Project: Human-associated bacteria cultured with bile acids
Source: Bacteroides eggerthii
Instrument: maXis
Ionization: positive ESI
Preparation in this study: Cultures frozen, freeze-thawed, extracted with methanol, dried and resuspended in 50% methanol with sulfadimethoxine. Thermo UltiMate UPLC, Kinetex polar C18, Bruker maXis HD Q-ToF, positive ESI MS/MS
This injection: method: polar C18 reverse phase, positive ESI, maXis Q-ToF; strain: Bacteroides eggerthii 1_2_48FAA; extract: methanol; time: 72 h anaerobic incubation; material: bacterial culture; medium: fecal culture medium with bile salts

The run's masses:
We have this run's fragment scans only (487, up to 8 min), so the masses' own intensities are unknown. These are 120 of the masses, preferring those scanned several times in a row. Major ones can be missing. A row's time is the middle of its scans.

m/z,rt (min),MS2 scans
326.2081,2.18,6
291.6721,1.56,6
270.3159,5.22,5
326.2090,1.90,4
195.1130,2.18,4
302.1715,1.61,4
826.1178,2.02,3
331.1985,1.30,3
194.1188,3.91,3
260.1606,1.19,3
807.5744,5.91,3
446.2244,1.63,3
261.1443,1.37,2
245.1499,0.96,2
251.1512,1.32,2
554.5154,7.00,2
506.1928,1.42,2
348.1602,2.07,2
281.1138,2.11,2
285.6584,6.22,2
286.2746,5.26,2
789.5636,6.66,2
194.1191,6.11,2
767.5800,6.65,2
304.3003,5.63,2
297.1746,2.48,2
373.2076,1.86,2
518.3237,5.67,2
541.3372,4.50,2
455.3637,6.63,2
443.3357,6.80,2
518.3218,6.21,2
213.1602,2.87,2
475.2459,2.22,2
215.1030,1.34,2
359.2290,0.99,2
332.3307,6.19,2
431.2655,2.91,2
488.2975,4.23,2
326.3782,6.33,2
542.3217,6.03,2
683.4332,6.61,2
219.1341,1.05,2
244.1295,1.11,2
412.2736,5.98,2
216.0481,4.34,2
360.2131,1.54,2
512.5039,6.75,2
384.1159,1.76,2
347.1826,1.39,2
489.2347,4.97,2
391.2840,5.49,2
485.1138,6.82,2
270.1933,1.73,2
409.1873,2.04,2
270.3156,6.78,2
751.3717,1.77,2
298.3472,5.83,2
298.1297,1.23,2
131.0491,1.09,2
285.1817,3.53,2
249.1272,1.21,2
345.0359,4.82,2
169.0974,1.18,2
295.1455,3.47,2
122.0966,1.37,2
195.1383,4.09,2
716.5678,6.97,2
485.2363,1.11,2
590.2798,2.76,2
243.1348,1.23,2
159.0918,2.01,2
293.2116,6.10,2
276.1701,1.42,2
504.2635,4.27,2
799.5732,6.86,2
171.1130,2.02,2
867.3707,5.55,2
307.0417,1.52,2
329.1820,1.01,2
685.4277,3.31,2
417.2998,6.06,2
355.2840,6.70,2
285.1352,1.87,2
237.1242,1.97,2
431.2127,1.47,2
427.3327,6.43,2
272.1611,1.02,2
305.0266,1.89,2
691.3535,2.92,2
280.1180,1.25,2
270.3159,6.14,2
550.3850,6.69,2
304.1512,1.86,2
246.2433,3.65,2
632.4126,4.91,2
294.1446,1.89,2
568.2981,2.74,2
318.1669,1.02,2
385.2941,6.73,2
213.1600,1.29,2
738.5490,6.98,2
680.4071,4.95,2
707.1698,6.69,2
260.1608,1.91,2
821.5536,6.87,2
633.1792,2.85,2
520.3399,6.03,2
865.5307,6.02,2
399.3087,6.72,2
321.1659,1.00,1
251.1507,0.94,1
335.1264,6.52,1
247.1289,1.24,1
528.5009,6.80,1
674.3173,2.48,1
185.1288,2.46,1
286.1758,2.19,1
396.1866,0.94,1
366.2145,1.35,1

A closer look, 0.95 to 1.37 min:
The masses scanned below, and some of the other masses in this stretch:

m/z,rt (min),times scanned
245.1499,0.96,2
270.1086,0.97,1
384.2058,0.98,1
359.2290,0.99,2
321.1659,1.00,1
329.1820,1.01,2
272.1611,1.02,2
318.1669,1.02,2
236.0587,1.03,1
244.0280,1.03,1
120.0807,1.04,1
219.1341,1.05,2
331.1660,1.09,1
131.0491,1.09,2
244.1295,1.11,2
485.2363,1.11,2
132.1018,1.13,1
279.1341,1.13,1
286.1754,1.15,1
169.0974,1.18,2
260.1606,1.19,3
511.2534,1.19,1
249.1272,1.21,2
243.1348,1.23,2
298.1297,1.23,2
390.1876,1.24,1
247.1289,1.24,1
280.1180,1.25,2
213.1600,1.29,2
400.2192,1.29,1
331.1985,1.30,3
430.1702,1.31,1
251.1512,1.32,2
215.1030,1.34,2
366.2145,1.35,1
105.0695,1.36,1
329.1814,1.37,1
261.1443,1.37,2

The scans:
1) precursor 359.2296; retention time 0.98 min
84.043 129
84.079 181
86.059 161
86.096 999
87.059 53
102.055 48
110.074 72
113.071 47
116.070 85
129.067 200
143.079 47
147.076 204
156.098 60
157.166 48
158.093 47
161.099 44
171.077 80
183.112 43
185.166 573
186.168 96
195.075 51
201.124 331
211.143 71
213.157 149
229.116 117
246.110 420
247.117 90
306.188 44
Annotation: Best ion formula, uncertain: C16H31N4O5+. Confidence 0.56.
Possible structures for C16H30N4O5 [M+H]+ (probability): Leu-Val-Gln, CC(C)CC(N)C(=O)NC(C(=O)NC(CCC(N)=O)C(=O)O)C(C)C (0.22) | Val-Ile-Gln, CCC(C)C(NC(=O)C(N)C(C)C)C(=O)NC(CCC(N)=O)C(=O)O (0.06) | Ile-Val-Gln, CCC(C)C(N)C(=O)NC(C(=O)NC(CCC(N)=O)C(=O)O)C(C)C (0.05) | Val-Leu-Gln, CC(C)CC(NC(=O)C(N)C(C)C)C(=O)NC(CCC(N)=O)C(=O)O (0.03) | something else (0.64)
Peaks: 86.096 = C5H12N+ | 102.055 = C4H8NO2+ | 113.071 = C5H9N2O+ | 116.070 = C5H10NO2+ | 147.076 = C5H11N2O3+ | 158.093 = C6H12N3O2+ | 171.077 = C7H11N2O3+ | 183.112 = C9H15N2O2+ | 185.166 = C10H21N2O+ | 201.124 = C9H17N2O3+ | 211.143 = C11H19N2O2+

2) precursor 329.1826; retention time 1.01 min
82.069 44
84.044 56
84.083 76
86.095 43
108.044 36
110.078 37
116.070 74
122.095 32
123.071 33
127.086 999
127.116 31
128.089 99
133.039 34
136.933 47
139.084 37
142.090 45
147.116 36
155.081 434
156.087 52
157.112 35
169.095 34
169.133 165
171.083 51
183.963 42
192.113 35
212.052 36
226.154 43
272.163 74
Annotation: C14H25N4O5+; most likely C14H24N4O5 as [M+H]+. No structure assigned. Confidence 0.81.
Peaks: 84.044 = C4H6NO+ | 116.070 = C5H10NO2+ | 127.086 = C6H11N2O+ | 155.081 = C7H11N2O2+ | 169.133 = C9H17N2O+ | 226.154 = C11H20N3O2+

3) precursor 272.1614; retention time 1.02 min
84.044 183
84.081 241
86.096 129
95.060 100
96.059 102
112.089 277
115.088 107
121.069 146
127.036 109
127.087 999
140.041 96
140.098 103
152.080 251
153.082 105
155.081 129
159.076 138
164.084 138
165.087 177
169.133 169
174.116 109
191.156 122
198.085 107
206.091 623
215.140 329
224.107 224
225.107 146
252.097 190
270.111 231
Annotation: The ion is C12H22N3O4+. This scan alone may not settle the call. Confidence 0.94.
Possible structures for C12H21N3O4 [M+H]+ (probability): Gly-Pro-Val, CC(C)C(NC(=O)C1CCCN1C(=O)CN)C(=O)O (0.18) | something else (0.82)
Peaks: 84.044 = C4H6NO+ | 84.081 = C5H10N+ | 86.096 = C5H12N+ | 95.060 = C5H7N2+ | 127.087 = C6H11N2O+ | 155.081 = C7H11N2O2+ | 159.076 = C6H11N2O3+ | 164.084 = C10H12O2+• | 165.087 = C5H13N2O4+ | 169.133 = C9H17N2O+ | 174.116 = C11H14N2+• | 206.091 = C10H12N3O2+ | 215.140 = C10H19N2O3+

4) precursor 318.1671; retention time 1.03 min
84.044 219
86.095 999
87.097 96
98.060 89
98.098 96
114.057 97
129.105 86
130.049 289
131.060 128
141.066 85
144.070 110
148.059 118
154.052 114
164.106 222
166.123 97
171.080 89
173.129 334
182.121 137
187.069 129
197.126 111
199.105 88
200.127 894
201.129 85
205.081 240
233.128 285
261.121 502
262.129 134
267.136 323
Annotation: Best ion formula, uncertain: C13H24N3O6+. This scan alone may not settle the call. Confidence 0.88.
Possible structures for C13H23N3O6 [M+H]+ (probability): Leu-Gly-Glu, CC(C)CC(N)C(=O)NCC(=O)NC(CCC(=O)O)C(=O)O (0.15) | Gly-Leu-Glu, CC(C)CC(NC(=O)CN)C(=O)NC(CCC(=O)O)C(=O)O (0.11) | Leu-Glu-Gly, CC(C)CC(N)C(=O)NC(CCC(=O)O)C(=O)NCC(=O)O (0.05) | Gly-Glu-Leu, CC(C)CC(NC(=O)C(CCC(=O)O)NC(=O)CN)C(=O)O (0.04) | Ile-Gly-Glu, CCC(C)C(N)C(=O)NCC(=O)NC(CCC(=O)O)C(=O)O (0.04) | something else (0.61)
Peaks: 84.044 = C4H6NO+ | 86.095 = C5H12N+ | 98.060 = C5H8NO+ | 130.049 = C5H8NO3+ | 131.060 = C8H7N2+ | 141.066 = C6H9N2O2+ | 154.052 = C10H6N2+• | 164.106 = C10H14NO+ | 166.123 = C10H16NO+ | 171.080 = C12H11O+ | 173.129 = C8H17N2O2+ | 200.127 = C10H18NO3+ | 205.081 = C7H13N2O5+ | 262.129 = C11H20NO6+

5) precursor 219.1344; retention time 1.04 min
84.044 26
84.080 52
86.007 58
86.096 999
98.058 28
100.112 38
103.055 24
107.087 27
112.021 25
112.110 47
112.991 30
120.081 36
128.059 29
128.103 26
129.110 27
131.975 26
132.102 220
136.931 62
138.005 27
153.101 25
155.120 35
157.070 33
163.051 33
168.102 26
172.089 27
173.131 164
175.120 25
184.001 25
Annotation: C9H19N2O4+; most likely C9H18N2O4 as [M+H]+. No structure assigned. Confidence 0.86. Class: Carboxylic acids and derivatives.
Possible structures for C9H18N2O4 [M+H]+ (probability): Serylleucine, CC(C)CC(NC(=O)C(N)CO)C(=O)O (0.15) | CC(C)CC(NC(=O)C(O)CN)C(=O)O (0.04) | Ser-Ile, CCC(C)C(NC(=O)C(N)CO)C(=O)O (0.03) | something else (0.78)
Peaks: 84.080 = C5H10N+ | 86.096 = C5H12N+ | 132.102 = C6H14NO2+

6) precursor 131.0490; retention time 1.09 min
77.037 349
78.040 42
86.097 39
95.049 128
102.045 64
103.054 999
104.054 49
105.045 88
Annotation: The ion is C9H7O+. This scan alone may not settle the call. Confidence 0.98.
Peaks: 103.054 = C8H7+

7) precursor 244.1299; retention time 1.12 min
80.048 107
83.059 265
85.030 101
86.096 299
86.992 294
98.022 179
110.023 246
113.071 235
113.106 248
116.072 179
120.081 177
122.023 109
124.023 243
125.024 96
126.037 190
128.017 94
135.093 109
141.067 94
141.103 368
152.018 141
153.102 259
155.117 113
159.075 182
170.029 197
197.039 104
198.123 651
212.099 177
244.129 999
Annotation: Best ion formula, uncertain: C10H18N3O4+.

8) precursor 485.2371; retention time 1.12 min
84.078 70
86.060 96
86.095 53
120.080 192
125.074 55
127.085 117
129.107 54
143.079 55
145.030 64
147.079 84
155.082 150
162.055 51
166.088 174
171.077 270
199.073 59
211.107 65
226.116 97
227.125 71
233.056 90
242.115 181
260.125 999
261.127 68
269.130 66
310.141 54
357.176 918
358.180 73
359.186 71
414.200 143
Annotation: Best ion formula, uncertain: C20H33N6O8+. This scan alone may not settle the call. Confidence 0.72.
Peaks: 86.060 = C4H8NO+ | 120.080 = C8H10N+ | 155.082 = C7H11N2O2+ | 162.055 = C9H8NO2+ | 171.077 = C7H11N2O3+ | 199.073 = C9H7N6+ | 211.107 = C10H15N2O3+ | 227.125 = C8H15N6O2+ | 260.125 = C10H18N3O5+ | 357.176 = C15H25N4O6+ | 359.186 = C10H27N6O8+

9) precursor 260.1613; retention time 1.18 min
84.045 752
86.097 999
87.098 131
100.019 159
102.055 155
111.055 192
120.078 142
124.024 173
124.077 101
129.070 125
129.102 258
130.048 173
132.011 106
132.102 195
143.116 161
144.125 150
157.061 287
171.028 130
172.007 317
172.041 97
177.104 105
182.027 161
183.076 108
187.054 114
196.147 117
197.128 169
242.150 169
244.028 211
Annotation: C11H22N3O4+; most likely C11H21N3O4 as [M+H]+. No structure assigned. Confidence 0.80.
Possible structures for C11H21N3O4 [M+H]+ (probability): Leucyl-Gamma-glutamate, CC(C)CC(N)C(=O)NC(=O)CCC(N)C(=O)O (0.14) | CC(C)CC(NC(=O)CCC(N)C(=O)O)C(N)=O (in silico) (0.09) | Gln-Leu, CC(C)CC(NC(=O)C(N)CCC(N)=O)C(=O)O (0.03) | something else (0.74)
Peaks: 84.045 = C4H6NO+ | 86.097 = C5H12N+ | 102.055 = C4H8NO2+ | 111.055 = C5H7N2O+ | 124.077 = C7H10NO+ | 129.070 = C10H9+ | 129.102 = C6H13N2O+ | 132.102 = C6H14NO2+ | 157.061 = C6H9N2O3+ | 183.076 = C8H11N2O3+ | 197.128 = C10H17N2O2+ | 242.150 = C11H20N3O3+

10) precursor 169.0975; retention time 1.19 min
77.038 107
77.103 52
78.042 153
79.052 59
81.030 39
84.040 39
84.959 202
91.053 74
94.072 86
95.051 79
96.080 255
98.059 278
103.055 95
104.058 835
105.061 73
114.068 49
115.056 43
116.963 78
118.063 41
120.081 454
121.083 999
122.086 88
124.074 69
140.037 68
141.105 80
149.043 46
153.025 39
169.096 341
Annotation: Best ion formula, uncertain: C8H13N2O2+.

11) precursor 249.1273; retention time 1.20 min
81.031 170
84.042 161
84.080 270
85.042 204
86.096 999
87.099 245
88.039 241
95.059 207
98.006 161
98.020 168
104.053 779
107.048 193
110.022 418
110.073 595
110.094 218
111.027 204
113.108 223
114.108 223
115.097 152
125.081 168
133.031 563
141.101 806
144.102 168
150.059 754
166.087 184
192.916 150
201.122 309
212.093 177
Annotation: Best ion formula, uncertain: C10H21N2O3S+.

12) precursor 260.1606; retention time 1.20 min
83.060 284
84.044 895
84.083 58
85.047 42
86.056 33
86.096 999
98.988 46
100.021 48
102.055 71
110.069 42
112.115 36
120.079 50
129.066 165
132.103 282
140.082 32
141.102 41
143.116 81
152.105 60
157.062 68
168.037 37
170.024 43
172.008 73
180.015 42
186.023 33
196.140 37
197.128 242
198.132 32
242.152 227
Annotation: [M+H]+ of C11H21N3O4; a weak lead is Gln-Leu, CC(C)CC(NC(=O)C(N)CCC(N)=O)C(=O)O or something close to it. Confidence 0.52.
Peaks: 83.060 = C4H7N2+ | 84.044 = C4H6NO+ | 86.096 = C5H12N+ | 102.055 = C4H8NO2+ | 129.066 = C5H9N2O2+ | 141.102 = C7H13N2O+ | 197.128 = C10H17N2O2+

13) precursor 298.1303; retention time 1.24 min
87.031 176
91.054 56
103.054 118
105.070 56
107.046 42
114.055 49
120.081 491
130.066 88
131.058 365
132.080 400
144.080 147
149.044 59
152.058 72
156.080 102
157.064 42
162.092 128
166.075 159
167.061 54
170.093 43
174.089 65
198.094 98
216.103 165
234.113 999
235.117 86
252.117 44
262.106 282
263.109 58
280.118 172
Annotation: C14H20NO6+; most likely C14H19NO6 as [M+H]+. No structure assigned. Confidence 0.89. Class: Carboxylic acids and derivatives.
Possible structures for C14H19NO6 [M+H]+ (probability): O=C(O)C(Cc1ccccc1)NCC(=O)C(O)C(O)CO (0.11) | O=C(O)C(Cc1ccccc1)NCC1(O)OCC(O)C1O (0.09) | O=CC(NC(Cc1ccccc1)C(=O)O)C(O)C(O)CO (in silico) (0.05) | something else (0.75)
Peaks: 91.054 = C7H7+ | 103.054 = C8H7+ | 105.070 = C8H9+ | 114.055 = C5H8NO2+ | 120.081 = C8H10N+ | 132.080 = C9H10N+ | 144.080 = C10H10N+ | 149.044 = C5H9O5+ | 156.080 = C11H10N+ | 157.064 = C11H9O+ | 162.092 = C10H12NO+ | 234.113 = C13H16NO3+ | 262.106 = C14H16NO4+ | 280.118 = C14H18NO5+

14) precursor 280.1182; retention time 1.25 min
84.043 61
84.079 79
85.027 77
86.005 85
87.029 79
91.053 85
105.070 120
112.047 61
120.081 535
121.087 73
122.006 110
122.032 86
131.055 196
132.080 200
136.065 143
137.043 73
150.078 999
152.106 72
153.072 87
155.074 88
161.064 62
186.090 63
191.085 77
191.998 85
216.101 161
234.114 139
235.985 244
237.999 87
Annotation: Appears at about the same time as scan 13, and together they fit one molecule, C14H19NO6, as [M+H]+ there and [M+H-H2O]+ here. That would make the ion C14H18NO5+.

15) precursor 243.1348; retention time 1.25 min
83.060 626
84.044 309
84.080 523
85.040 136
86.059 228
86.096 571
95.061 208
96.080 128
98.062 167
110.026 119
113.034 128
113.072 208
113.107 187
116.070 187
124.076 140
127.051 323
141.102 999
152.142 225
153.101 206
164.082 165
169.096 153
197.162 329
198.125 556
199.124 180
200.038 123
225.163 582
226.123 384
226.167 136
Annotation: C11H19N2O4+; most likely C11H18N2O4 as [M+H]+. No structure assigned. This scan alone may not settle the call. Confidence 0.76.
Peaks: 83.060 = C4H7N2+ | 84.044 = C4H6NO+ | 84.080 = C5H10N+ | 85.040 = C3H5N2O+ | 86.096 = C5H12N+ | 95.061 = C5H7N2+ | 96.080 = C6H10N+ | 113.034 = C4H5N2O2+ | 113.107 = C6H13N2+ | 116.070 = C5H10NO2+ | 124.076 = C7H10NO+ | 127.051 = C5H7N2O2+ | 141.102 = C7H13N2O+ | 153.101 = C8H13N2O+ | 164.082 = C10H12O2+•

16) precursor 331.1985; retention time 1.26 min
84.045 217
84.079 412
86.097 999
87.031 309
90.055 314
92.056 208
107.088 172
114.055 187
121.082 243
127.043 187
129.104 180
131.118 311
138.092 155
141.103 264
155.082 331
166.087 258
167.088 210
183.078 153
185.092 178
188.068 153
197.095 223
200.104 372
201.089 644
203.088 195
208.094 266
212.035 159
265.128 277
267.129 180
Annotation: C14H27N4O5+; most likely C14H26N4O5 as [M+H]+. No structure assigned. This scan alone may not settle the call. Confidence 0.91.
Possible structures for C14H26N4O5 [M+H]+ (probability): Leu-Gln-Ala, CC(C)CC(N)C(=O)NC(CCC(N)=O)C(=O)NC(C)C(=O)O (0.05) | Ile-Gln-Ala, CCC(C)C(N)C(=O)NC(CCC(N)=O)C(=O)NC(C)C(=O)O (0.05) | something else (0.90)
Peaks: 86.097 = C5H12N+ | 90.055 = C3H8NO2+ | 114.055 = C5H8NO2+ | 127.043 = C9H5N+• | 131.118 = C6H15N2O+ | 138.092 = C8H12NO+ | 141.103 = C7H13N2O+ | 155.082 = C7H11N2O2+ | 166.087 = C9H12NO2+ | 183.078 = C11H9N3+• | 185.092 = C8H13N2O3+ | 197.095 = C12H11N3+• | 200.104 = C8H14N3O3+ | 201.089 = C11H11N3O+• | 265.128 = C12H17N4O3+

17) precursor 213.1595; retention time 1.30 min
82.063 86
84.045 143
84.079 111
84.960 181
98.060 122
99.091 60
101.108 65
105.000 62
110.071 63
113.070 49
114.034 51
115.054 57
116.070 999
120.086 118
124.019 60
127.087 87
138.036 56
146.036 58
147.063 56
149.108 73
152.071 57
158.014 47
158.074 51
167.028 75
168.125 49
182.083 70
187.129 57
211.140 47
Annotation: C11H21N2O2+; most likely C11H20N2O2 as [M+H]+. No structure assigned. Confidence 0.78.
Peaks: 84.045 = C4H6NO+ | 98.060 = C5H8NO+ | 99.091 = C5H11N2+ | 113.070 = C5H9N2O+ | 115.054 = C9H7+ | 116.070 = C5H10NO2+ | 127.087 = C6H11N2O+

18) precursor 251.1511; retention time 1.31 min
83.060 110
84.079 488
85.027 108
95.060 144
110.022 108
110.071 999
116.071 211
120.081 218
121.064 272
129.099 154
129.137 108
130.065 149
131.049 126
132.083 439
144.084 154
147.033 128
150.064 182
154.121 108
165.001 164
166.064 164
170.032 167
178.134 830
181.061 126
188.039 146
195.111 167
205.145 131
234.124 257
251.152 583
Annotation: C12H19N4O2+; most likely C12H18N4O2 as [M+H]+. No structure assigned. This scan alone may not settle the call. Confidence 0.71.
Peaks: 83.060 = C4H7N2+ | 95.060 = C5H7N2+ | 110.071 = C5H8N3+ | 116.071 = C5H10NO2+ | 120.081 = C8H10N+ | 121.064 = C8H9O+ | 130.065 = C9H8N+ | 131.049 = C9H7O+ | 178.134 = C10H16N3+ | 205.145 = C11H17N4+ | 234.124 = C12H16N3O2+ | 251.152 = C12H19N4O2+ (precursor)

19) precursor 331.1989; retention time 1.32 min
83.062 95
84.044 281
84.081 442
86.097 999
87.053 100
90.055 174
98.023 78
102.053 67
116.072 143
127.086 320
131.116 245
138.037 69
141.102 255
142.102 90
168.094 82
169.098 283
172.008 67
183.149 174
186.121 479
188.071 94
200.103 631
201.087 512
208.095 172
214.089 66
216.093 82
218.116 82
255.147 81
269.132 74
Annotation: C14H27N4O5+; most likely C14H26N4O5 as [M+H]+. No structure assigned. This scan alone may not settle the call. Confidence 0.90.
Peaks: 84.044 = C4H6NO+ | 84.081 = C5H10N+ | 86.097 = C5H12N+ | 90.055 = C3H8NO2+ | 127.086 = C6H11N2O+ | 141.102 = C7H13N2O+ | 169.098 = C8H13N2O2+ | 183.149 = C10H19N2O+ | 188.071 = C11H10NO2+ | 200.103 = C8H14N3O3+ | 201.087 = C8H13N2O4+

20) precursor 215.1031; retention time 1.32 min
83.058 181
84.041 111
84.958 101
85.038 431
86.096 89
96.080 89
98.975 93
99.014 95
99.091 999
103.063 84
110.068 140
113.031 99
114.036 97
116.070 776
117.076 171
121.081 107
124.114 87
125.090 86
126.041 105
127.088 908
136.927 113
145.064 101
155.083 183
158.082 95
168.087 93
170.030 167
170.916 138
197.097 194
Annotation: C9H15N2O4+; most likely C9H14N2O4 as [M+H]+. No structure assigned.

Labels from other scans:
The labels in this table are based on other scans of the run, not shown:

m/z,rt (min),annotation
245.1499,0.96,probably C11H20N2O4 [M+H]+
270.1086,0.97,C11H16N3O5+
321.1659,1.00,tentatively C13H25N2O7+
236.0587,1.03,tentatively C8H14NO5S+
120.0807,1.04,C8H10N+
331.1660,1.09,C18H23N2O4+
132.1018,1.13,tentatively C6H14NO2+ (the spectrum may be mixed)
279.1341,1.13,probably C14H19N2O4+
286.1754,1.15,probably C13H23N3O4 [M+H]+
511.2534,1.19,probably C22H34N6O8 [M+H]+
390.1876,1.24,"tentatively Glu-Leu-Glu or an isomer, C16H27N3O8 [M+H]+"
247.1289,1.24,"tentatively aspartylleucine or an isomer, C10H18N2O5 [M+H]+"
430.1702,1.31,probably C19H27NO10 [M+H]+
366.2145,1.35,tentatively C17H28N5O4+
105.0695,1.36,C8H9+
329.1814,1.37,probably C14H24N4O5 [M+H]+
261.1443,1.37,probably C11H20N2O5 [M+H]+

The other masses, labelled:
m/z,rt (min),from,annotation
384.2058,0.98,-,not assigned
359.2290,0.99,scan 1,tentatively C16H31N4O5+
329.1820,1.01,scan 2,probably C14H24N4O5 [M+H]+
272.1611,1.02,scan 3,probably C12H22N3O4+
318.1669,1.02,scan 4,tentatively C13H24N3O6+
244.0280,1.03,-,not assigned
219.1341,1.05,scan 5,probably C9H18N2O4 [M+H]+
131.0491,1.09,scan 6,probably C9H7O+
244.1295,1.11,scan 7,tentatively C10H18N3O4+
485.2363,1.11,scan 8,tentatively C20H33N6O8+
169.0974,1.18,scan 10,tentatively C8H13N2O2+
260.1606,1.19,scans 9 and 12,"tentatively Gln-Leu or an isomer, C11H21N3O4 [M+H]+"
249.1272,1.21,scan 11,tentatively C10H21N2O3S+
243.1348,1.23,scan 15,probably C11H18N2O4 [M+H]+
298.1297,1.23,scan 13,probably C14H19NO6 [M+H]+
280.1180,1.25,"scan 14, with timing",probably [M+H-H2O]+ of the molecule that gives 298.1297 (C14H19NO6)
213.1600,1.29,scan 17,probably C11H20N2O2 [M+H]+
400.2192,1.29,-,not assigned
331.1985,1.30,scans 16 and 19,probably C14H26N4O5 [M+H]+
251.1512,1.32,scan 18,probably C12H18N4O2 [M+H]+
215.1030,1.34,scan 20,probably C9H14N2O4 [M+H]+

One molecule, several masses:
- At 1.23 min, 2 masses probably come from one molecule, C14H19NO6: 298.1297 [M+H]+ and 280.1180 [M+H-H2O]+.